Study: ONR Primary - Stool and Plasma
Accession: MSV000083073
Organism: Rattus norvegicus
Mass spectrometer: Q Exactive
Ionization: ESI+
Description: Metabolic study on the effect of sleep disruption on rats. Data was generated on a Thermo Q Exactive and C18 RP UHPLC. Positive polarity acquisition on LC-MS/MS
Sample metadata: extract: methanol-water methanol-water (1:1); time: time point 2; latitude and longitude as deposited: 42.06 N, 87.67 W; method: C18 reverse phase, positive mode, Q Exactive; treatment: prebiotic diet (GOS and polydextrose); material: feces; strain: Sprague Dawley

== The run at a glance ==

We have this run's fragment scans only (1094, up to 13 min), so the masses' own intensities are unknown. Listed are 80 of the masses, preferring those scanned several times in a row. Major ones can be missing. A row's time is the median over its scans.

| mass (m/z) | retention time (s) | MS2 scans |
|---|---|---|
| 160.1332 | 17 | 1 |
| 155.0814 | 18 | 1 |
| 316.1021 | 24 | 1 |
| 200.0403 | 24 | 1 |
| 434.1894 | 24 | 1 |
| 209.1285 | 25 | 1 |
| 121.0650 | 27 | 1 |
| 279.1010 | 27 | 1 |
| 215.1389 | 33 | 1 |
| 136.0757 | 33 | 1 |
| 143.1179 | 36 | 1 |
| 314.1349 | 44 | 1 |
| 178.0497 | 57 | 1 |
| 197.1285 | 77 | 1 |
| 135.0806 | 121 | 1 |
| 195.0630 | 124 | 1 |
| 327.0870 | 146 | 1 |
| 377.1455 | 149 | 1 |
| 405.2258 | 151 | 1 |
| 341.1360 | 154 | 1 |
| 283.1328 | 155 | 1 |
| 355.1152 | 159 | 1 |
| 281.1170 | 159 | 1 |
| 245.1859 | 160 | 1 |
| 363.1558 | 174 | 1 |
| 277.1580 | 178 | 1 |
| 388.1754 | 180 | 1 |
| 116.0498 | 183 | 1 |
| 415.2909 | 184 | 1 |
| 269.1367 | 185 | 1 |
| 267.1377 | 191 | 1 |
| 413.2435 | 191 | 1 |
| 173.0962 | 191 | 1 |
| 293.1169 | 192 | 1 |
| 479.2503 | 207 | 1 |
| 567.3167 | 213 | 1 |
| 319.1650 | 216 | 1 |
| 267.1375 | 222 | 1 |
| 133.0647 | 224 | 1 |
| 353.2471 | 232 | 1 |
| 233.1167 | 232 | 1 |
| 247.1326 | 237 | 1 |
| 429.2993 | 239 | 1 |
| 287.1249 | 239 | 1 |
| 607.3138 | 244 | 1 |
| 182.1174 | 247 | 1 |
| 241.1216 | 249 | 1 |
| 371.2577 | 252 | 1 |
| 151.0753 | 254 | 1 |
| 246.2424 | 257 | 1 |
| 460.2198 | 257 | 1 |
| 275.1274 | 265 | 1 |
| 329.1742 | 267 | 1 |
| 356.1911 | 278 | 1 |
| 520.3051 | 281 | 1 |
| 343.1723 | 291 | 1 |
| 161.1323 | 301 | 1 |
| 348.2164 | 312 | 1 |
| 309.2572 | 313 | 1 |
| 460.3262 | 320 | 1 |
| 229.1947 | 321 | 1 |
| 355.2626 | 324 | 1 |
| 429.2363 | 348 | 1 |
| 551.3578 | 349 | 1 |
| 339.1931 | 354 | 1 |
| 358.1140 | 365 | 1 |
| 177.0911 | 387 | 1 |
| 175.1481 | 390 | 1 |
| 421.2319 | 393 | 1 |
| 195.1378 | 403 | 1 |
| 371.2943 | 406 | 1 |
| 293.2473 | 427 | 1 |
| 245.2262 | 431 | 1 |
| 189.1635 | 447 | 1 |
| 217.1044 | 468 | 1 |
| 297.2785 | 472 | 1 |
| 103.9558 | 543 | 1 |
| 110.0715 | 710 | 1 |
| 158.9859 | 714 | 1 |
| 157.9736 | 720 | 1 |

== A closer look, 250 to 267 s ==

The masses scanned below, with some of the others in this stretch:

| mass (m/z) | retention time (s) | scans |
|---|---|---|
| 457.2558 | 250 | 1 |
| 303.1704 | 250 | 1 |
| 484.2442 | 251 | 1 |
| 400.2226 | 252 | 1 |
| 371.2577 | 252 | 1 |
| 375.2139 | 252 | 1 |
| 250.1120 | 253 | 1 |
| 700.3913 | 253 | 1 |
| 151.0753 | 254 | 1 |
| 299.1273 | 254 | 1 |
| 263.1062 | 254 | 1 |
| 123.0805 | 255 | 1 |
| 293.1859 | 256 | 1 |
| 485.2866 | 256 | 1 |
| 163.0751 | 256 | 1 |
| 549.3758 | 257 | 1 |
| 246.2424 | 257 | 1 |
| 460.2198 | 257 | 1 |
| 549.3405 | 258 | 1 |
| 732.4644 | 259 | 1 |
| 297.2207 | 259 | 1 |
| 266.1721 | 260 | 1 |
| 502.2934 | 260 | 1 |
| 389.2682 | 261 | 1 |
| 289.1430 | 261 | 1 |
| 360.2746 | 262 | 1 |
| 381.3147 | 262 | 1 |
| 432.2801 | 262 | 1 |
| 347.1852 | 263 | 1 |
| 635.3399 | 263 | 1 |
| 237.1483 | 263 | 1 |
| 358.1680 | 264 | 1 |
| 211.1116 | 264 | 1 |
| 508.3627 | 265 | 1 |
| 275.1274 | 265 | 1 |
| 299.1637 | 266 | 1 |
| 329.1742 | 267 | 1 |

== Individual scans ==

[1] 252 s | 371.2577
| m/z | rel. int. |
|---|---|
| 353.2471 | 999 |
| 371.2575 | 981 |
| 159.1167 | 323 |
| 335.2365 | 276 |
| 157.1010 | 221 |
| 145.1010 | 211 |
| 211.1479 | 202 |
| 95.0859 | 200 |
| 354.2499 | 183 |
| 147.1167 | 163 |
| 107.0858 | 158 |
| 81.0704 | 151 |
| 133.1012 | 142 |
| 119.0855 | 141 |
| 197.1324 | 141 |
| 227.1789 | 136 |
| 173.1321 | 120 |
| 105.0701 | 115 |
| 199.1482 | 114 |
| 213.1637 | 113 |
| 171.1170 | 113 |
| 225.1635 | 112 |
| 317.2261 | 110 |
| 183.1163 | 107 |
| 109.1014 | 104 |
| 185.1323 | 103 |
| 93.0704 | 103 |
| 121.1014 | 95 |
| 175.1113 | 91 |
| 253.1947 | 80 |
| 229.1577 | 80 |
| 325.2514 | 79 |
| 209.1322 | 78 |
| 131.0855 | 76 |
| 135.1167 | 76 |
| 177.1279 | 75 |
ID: Ion formula C24H35O3+; adduct and structure open. Confidence 1.00. Class: Steroids and steroid derivatives.
Peaks:
  81.0704 = C6H9+
  93.0704 = C7H9+
  95.0859 = C7H11+
  105.0701 = C8H9+
  107.0858 = C8H11+
  109.1014 = C8H13+
  119.0855 = C9H11+
  121.1014 = C9H13+
  131.0855 = C10H11+
  133.1012 = C10H13+
  135.1167 = C10H15+
  145.1010 = C11H13+
  147.1167 = C11H15+
  157.1010 = C12H13+
  159.1167 = C12H15+
  171.1170 = C13H15+
  173.1321 = C13H17+
  175.1113 = C12H15O+
  177.1279 = C12H17O+
  183.1163 = C14H15+
  185.1323 = C14H17+
  197.1324 = C15H17+
  199.1482 = C15H19+
  209.1322 = C16H17+
  211.1479 = C16H19+
  213.1637 = C16H21+
  225.1635 = C17H21+
  227.1789 = C17H23+
  253.1947 = C19H25+
  317.2261 = C24H29+
  335.2365 = C24H31O+
  353.2471 = C24H33O2+
  371.2575 = precursor

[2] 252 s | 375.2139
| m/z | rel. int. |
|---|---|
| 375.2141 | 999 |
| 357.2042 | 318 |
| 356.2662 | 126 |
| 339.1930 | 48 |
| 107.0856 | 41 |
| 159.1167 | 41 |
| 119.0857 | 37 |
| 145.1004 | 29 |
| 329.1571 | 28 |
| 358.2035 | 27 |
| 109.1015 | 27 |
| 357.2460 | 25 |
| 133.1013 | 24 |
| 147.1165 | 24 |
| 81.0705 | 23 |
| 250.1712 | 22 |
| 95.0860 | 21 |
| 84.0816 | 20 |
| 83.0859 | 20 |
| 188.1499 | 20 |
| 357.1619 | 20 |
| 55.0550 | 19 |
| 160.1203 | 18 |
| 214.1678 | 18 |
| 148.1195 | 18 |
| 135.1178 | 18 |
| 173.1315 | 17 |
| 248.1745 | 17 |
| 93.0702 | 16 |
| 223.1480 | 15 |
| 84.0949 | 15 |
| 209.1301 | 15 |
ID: Ion C20H32NaO5+, likely [M+Na]+ of C20H32O5; structure open. Confidence 0.93.
Peaks:
  55.0550 = C4H7+
  81.0705 = C6H9+
  83.0859 = C6H11+
  93.0702 = C7H9+
  95.0860 = C7H11+
  107.0856 = C8H11+
  109.1015 = C8H13+
  119.0857 = C9H11+
  133.1013 = C10H13+
  135.1178 = C10H15+
  145.1004 = C11H13+
  147.1165 = C11H15+
  159.1167 = C12H15+
  223.1480 = C17H19+
  357.2042 = C20H30NaO4+
  375.2141 = precursor

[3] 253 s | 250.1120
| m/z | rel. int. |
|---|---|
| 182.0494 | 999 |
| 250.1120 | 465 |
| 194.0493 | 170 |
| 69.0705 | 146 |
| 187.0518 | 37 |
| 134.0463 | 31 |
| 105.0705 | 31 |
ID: [M+H]+ of C11H15N5S; best candidate, uncertain: N-(3-methylbut-2-enyl)-2-methylsulfanyl-7H-purin-6-amine, CSc1nc(NCC=C(C)C)c2[nH]cnc2n1. Confidence 0.61.
Peaks:
  69.0705 = C5H9+
  182.0494 = C6H8N5S+
  194.0493 = C7H8N5S+
  250.1120 = precursor
Candidates for C11H15N5S [M+H]+, with the chance of each:
  N-(3-methylbut-2-enyl)-2-methylsulfanyl-7H-purin-6-amine, CSc1nc(NCC=C(C)C)c2[nH]cnc2n1 0.61
  not listed 0.39

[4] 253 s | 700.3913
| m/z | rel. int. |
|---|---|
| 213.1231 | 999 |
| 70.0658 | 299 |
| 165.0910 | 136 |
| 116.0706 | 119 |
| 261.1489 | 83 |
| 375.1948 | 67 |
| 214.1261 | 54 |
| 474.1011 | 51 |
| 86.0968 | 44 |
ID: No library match. No confident formula. Small ions: 116.0706 C5H10NO2+, 70.0658 C4H8N+.

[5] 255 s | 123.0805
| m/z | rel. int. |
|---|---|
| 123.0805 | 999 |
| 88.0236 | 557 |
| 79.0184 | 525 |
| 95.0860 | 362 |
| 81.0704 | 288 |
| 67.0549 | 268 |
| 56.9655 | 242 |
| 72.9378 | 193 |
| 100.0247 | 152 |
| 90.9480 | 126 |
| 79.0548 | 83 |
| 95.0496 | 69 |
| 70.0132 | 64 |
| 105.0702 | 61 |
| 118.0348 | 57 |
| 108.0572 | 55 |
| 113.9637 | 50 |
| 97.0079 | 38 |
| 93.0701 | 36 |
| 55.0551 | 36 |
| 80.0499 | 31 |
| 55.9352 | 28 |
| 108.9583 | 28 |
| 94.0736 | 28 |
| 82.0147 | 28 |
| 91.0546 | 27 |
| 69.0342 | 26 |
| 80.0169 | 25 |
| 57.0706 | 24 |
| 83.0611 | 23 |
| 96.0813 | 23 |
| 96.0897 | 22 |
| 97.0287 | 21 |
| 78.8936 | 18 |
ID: Ion C8H11O+, likely [M+H]+ of C8H10O; structure open. Confidence 0.98.
Peaks:
  55.0551 = C4H7+
  57.0706 = C4H9+
  67.0549 = C5H7+
  69.0342 = C4H5O+
  79.0184 = C5H3O+
  79.0548 = C6H7+
  81.0704 = C6H9+
  91.0546 = C7H7+
  93.0701 = C7H9+
  95.0496 = C6H7O+
  95.0860 = C7H11+
  105.0702 = C8H9+
  123.0805 = precursor

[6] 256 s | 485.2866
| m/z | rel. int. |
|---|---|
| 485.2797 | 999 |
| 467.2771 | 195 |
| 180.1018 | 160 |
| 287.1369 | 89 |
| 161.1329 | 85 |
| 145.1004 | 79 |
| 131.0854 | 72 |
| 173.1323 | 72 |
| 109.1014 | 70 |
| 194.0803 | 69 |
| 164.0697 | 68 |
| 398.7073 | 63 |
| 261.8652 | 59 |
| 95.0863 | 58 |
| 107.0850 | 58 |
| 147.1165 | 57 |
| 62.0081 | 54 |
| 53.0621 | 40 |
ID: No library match. No confident formula. Precursor loses H2O to 467.2771. Small ions: 173.1323 C13H17+, 161.1329 C12H17+, 147.1165 C11H15+, 131.0854 C10H11+, 109.1014 C8H13+, 107.0850 C8H11+, 95.0863 C7H11+.

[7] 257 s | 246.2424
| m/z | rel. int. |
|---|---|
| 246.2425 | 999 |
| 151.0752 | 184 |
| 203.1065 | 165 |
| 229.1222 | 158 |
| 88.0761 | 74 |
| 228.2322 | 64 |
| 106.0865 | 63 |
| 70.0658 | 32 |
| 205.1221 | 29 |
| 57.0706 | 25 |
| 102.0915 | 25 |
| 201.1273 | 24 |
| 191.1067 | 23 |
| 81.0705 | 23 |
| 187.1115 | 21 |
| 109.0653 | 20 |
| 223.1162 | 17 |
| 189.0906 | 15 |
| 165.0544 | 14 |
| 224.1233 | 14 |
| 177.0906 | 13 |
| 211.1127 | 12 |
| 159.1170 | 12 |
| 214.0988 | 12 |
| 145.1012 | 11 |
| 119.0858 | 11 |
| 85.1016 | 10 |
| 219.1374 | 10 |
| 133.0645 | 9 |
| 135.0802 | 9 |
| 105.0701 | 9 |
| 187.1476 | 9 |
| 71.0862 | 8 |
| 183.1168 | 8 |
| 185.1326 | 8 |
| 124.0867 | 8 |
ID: Ion formula C14H32NO2+; adduct and structure open.

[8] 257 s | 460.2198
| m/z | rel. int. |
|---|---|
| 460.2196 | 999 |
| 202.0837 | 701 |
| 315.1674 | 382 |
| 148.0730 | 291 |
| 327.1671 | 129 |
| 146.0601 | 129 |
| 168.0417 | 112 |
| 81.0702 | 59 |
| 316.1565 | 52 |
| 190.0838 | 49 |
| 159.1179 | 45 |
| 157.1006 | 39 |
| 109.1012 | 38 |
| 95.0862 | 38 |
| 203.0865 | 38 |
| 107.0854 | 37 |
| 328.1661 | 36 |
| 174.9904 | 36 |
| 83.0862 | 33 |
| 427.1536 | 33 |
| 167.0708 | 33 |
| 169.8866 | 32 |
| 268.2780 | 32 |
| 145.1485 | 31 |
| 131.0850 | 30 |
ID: Tentative composition C25H31N3NaO4+. Confidence 0.66.
Peaks:
  81.0702 = C6H9+
  83.0862 = C6H11+
  95.0862 = C7H11+
  107.0854 = C8H11+
  109.1012 = C8H13+
  131.0850 = C10H11+
  146.0601 = C9H8NO+
  148.0730 = C7H11NNaO+
  157.1006 = C12H13+
  159.1179 = C12H15+
  167.0708 = C9H11O3+
  168.0417 = C9H7NNaO+
  190.0838 = C9H13NNaO2+
  202.0837 = C10H13NNaO2+
  315.1674 = C16H24N2NaO3+
  327.1671 = C17H24N2NaO3+
  460.2196 = precursor

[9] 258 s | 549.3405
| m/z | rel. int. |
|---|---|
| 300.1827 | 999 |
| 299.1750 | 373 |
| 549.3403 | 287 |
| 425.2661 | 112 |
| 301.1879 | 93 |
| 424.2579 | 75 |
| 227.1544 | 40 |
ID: Tentative composition C32H45N4O4+. A better scan would help confirm this. Confidence 0.69.
Peaks:
  299.1750 = C18H23N2O2+
  300.1827 = C18H24N2O2+•
  425.2661 = C25H35N3O3+•
  549.3403 = precursor

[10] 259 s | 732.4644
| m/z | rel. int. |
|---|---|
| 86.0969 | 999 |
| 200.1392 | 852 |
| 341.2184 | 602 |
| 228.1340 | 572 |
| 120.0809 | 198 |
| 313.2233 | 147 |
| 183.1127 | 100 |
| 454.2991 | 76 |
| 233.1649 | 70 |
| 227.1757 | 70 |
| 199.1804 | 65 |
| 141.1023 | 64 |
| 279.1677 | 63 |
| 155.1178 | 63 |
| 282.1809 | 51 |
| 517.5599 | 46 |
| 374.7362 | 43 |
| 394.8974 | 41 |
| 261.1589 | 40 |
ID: Ion C37H62N7O8+, likely [M+H]+ of C37H61N7O8; structure open. Confidence 0.99.
Peaks:
  86.0969 = C5H12N+
  120.0809 = C8H10N+
  141.1023 = C7H13N2O+
  155.1178 = C8H15N2O+
  183.1127 = C9H15N2O2+
  199.1804 = C11H23N2O+
  200.1392 = C9H18N3O2+
  227.1757 = C12H23N2O2+
  228.1340 = C10H18N3O3+
  233.1649 = C14H21N2O+
  282.1809 = C14H24N3O3+
  313.2233 = C15H29N4O3+
  454.2991 = C17H40N7O7+

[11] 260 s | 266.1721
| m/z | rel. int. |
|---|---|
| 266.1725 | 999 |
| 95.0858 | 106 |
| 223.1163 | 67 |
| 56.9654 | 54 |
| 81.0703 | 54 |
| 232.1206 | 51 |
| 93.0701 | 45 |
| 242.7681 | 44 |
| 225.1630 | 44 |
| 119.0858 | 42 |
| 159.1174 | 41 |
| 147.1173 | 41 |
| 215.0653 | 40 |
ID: Ion C13H25NNaO3+, likely [M+Na]+ of C13H25NO3; structure open. Confidence 0.90. Class: Fatty Acyls. Another ion of the same compound would help confirm this.
Peaks:
  81.0703 = C6H9+
  93.0701 = C7H9+
  95.0858 = C7H11+
  119.0858 = C9H11+
  147.1173 = C11H15+
  159.1174 = C12H15+
  266.1725 = precursor

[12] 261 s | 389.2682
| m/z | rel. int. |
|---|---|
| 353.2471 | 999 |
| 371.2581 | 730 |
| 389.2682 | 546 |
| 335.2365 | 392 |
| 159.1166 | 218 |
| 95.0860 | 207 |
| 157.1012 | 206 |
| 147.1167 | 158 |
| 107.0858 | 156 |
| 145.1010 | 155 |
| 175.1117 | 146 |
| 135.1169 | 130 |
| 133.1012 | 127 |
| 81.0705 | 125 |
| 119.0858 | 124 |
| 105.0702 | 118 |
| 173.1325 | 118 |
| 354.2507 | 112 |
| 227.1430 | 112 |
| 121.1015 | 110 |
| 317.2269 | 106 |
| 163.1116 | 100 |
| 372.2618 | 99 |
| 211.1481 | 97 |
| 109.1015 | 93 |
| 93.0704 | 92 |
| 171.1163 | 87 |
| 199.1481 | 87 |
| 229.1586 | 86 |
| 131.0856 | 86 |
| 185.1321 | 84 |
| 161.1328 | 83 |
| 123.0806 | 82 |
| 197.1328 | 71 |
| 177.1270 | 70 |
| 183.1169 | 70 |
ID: Ion C24H37O4+, likely [M+H-2H2O]+ of C24H40O6; structure open. Confidence 0.82. Class: Steroids and steroid derivatives.
Peaks:
  81.0705 = C6H9+
  93.0704 = C7H9+
  95.0860 = C7H11+
  105.0702 = C8H9+
  107.0858 = C8H11+
  109.1015 = C8H13+
  119.0858 = C9H11+
  121.1015 = C9H13+
  123.0806 = C8H11O+
  131.0856 = C10H11+
  133.1012 = C10H13+
  135.1169 = C10H15+
  145.1010 = C11H13+
  147.1167 = C11H15+
  157.1012 = C12H13+
  159.1166 = C12H15+
  161.1328 = C12H17+
  163.1116 = C11H15O+
  171.1163 = C13H15+
  173.1325 = C13H17+
  175.1117 = C12H15O+
  177.1270 = C12H17O+
  183.1169 = C14H15+
  185.1321 = C14H17+
  197.1328 = C15H17+
  199.1481 = C15H19+
  211.1481 = C16H19+
  227.1430 = C16H19O+
  229.1586 = C16H21O+
  317.2269 = C24H29+
  335.2365 = C24H31O+
  353.2471 = C24H33O2+
  371.2581 = C24H35O3+
  389.2682 = precursor
Candidates, with the chance of each:
  3beta,7alpha,12alpha-Trihydroxychol-5-en-24-oic Acid, CC(CCC(=O)O)C1CCC2C3C(O)C=C4CC(O)CCC4(C)C3CC(O)C12C as [M+H-H2O]+ 0.11
  CC(CCC(=O)O)C1CCC2C3C(O)C(O)C4CC(O)CCC4(C)C3CC(O)C12C as [M+H-2H2O]+ 0.05
  CC(CCC(=O)O)C1CCC2C3C(=O)C(O)C4CC(O)CCC4(C)C3CCC12C as [M+H-H2O]+ 0.04
  not listed 0.80

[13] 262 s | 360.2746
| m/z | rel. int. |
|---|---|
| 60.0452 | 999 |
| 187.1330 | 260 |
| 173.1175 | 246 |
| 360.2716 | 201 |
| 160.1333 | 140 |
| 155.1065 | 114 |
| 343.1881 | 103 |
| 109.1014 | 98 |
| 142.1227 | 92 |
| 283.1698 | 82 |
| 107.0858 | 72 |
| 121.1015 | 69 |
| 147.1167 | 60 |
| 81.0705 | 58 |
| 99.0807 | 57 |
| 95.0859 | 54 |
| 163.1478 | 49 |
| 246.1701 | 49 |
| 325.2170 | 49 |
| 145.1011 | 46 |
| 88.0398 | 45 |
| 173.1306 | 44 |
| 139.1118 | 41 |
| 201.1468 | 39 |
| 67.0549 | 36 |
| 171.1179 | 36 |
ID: Ion C19H38NO5+, likely [M+H]+ of C19H37NO5; structure open. Confidence 0.83.
Peaks:
  60.0452 = C2H6NO+
  81.0705 = C6H9+
  88.0398 = C3H6NO2+
  95.0859 = C7H11+
  99.0807 = C6H11O+
  107.0858 = C8H11+
  109.1014 = C8H13+
  121.1015 = C9H13+
  139.1118 = C9H15O+
  142.1227 = C8H16NO+
  145.1011 = C11H13+
  147.1167 = C11H15+
  155.1065 = C9H15O2+
  160.1333 = C8H18NO2+
  163.1478 = C12H19+
  173.1175 = C9H17O3+
  187.1330 = C10H19O3+
  246.1701 = C12H24NO4+
  360.2716 = precursor

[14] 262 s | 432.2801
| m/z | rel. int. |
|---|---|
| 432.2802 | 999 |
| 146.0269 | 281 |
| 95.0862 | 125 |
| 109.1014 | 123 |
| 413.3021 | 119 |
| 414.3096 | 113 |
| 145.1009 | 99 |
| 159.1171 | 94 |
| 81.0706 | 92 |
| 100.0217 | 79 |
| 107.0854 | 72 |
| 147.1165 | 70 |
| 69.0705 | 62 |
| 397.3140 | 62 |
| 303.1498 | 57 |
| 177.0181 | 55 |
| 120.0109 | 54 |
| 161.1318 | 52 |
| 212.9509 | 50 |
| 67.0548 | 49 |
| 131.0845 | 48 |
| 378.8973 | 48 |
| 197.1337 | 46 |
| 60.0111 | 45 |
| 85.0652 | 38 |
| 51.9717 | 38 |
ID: Tentative composition C24H40NaO5+. What was isolated is the M+1 isotope of that ion.

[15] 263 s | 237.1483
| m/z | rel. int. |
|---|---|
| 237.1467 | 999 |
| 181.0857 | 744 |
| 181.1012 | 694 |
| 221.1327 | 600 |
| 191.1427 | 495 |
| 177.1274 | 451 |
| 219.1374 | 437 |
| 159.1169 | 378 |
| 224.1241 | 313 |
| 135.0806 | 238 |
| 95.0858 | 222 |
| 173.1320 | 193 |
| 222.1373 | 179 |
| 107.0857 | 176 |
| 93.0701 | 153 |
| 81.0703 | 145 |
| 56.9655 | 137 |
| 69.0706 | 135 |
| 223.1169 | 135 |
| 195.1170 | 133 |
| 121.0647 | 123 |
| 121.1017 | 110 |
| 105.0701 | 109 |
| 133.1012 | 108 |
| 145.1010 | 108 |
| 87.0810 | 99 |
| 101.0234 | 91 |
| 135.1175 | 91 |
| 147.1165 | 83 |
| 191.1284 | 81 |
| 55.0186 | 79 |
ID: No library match. No confident formula. Precursor loses H2O to 219.1374, CH2O2 to 191.1427, C4H8 to 181.0857, C2H4O2 to 177.1274. Small ions: 173.1320 C13H17+, 159.1169 C12H15+, 147.1165 C11H15+, 145.1010 C11H13+, 135.1175 C10H15+, 135.0806 C9H11O+, 133.1012 C10H13+, 121.1017 C9H13+, 121.0647 C8H9O+, 107.0857 C8H11+, 105.0701 C8H9+, 101.0234 C4H5O3+, 95.0858 C7H11+, 93.0701 C7H9+, 87.0810 C5H11O+, 81.0703 C6H9+, 69.0706 C5H9+, 55.0186 C3H3O+.

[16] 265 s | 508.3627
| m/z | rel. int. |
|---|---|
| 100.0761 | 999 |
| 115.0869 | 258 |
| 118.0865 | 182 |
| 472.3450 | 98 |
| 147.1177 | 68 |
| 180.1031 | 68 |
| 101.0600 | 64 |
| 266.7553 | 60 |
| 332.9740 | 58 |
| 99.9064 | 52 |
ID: [M+H]+ of C29H49NO6; a weak lead is Val-CA, CC(C)C(NC(=O)CCC(C)C1CCC2C3C(O)CC4CC(O)CCC4(C)C3CC(O)C12C)C(=O)O or something close to it. Confidence 0.62. Class: Steroids and steroid derivatives.
Peaks:
  100.0761 = C5H10NO+
  101.0600 = C5H9O2+
  118.0865 = C5H12NO2+
  147.1177 = C11H15+

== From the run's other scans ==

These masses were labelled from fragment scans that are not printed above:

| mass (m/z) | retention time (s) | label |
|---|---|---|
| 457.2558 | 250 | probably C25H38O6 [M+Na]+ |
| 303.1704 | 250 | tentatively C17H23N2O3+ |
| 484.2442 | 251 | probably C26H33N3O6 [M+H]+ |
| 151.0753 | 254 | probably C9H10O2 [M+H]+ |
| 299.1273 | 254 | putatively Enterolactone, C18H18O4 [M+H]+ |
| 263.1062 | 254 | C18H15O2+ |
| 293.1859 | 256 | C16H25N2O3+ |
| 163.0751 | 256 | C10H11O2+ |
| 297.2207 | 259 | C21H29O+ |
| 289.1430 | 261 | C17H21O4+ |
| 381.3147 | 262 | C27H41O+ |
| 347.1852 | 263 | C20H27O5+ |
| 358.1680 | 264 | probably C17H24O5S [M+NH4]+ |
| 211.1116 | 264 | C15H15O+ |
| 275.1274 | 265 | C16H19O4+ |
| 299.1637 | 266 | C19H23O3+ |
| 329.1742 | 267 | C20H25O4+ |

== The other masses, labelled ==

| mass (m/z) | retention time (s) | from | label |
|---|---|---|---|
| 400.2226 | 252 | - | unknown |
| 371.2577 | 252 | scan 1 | C24H35O3+ |
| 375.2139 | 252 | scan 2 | probably C20H32O5 [M+Na]+ |
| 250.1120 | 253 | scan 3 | tentatively N-(3-methylbut-2-enyl)-2-methylsulfanyl-7H-purin-6-amine, C11H15N5S [M+H]+ |
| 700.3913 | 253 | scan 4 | unknown |
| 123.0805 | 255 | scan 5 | probably C8H10O [M+H]+ |
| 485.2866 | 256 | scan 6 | unknown |
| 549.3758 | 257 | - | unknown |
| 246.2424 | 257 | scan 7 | probably C14H32NO2+ |
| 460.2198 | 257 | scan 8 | tentatively C25H31N3NaO4+ |
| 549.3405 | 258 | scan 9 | tentatively C32H45N4O4+ |
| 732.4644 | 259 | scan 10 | probably C37H61N7O8 [M+H]+ |
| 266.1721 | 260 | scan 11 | probably C13H25NO3 [M+Na]+ |
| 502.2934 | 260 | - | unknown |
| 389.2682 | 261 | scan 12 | probably C24H40O6 [M+H-2H2O]+ |
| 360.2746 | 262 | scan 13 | probably C19H37NO5 [M+H]+ |
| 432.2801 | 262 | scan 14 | perhaps an isotope peak of C24H40NaO5+ |
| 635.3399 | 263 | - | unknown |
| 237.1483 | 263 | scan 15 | unknown |
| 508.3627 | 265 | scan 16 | tentatively Val-CA or an isomer, C29H49NO6 [M+H]+ |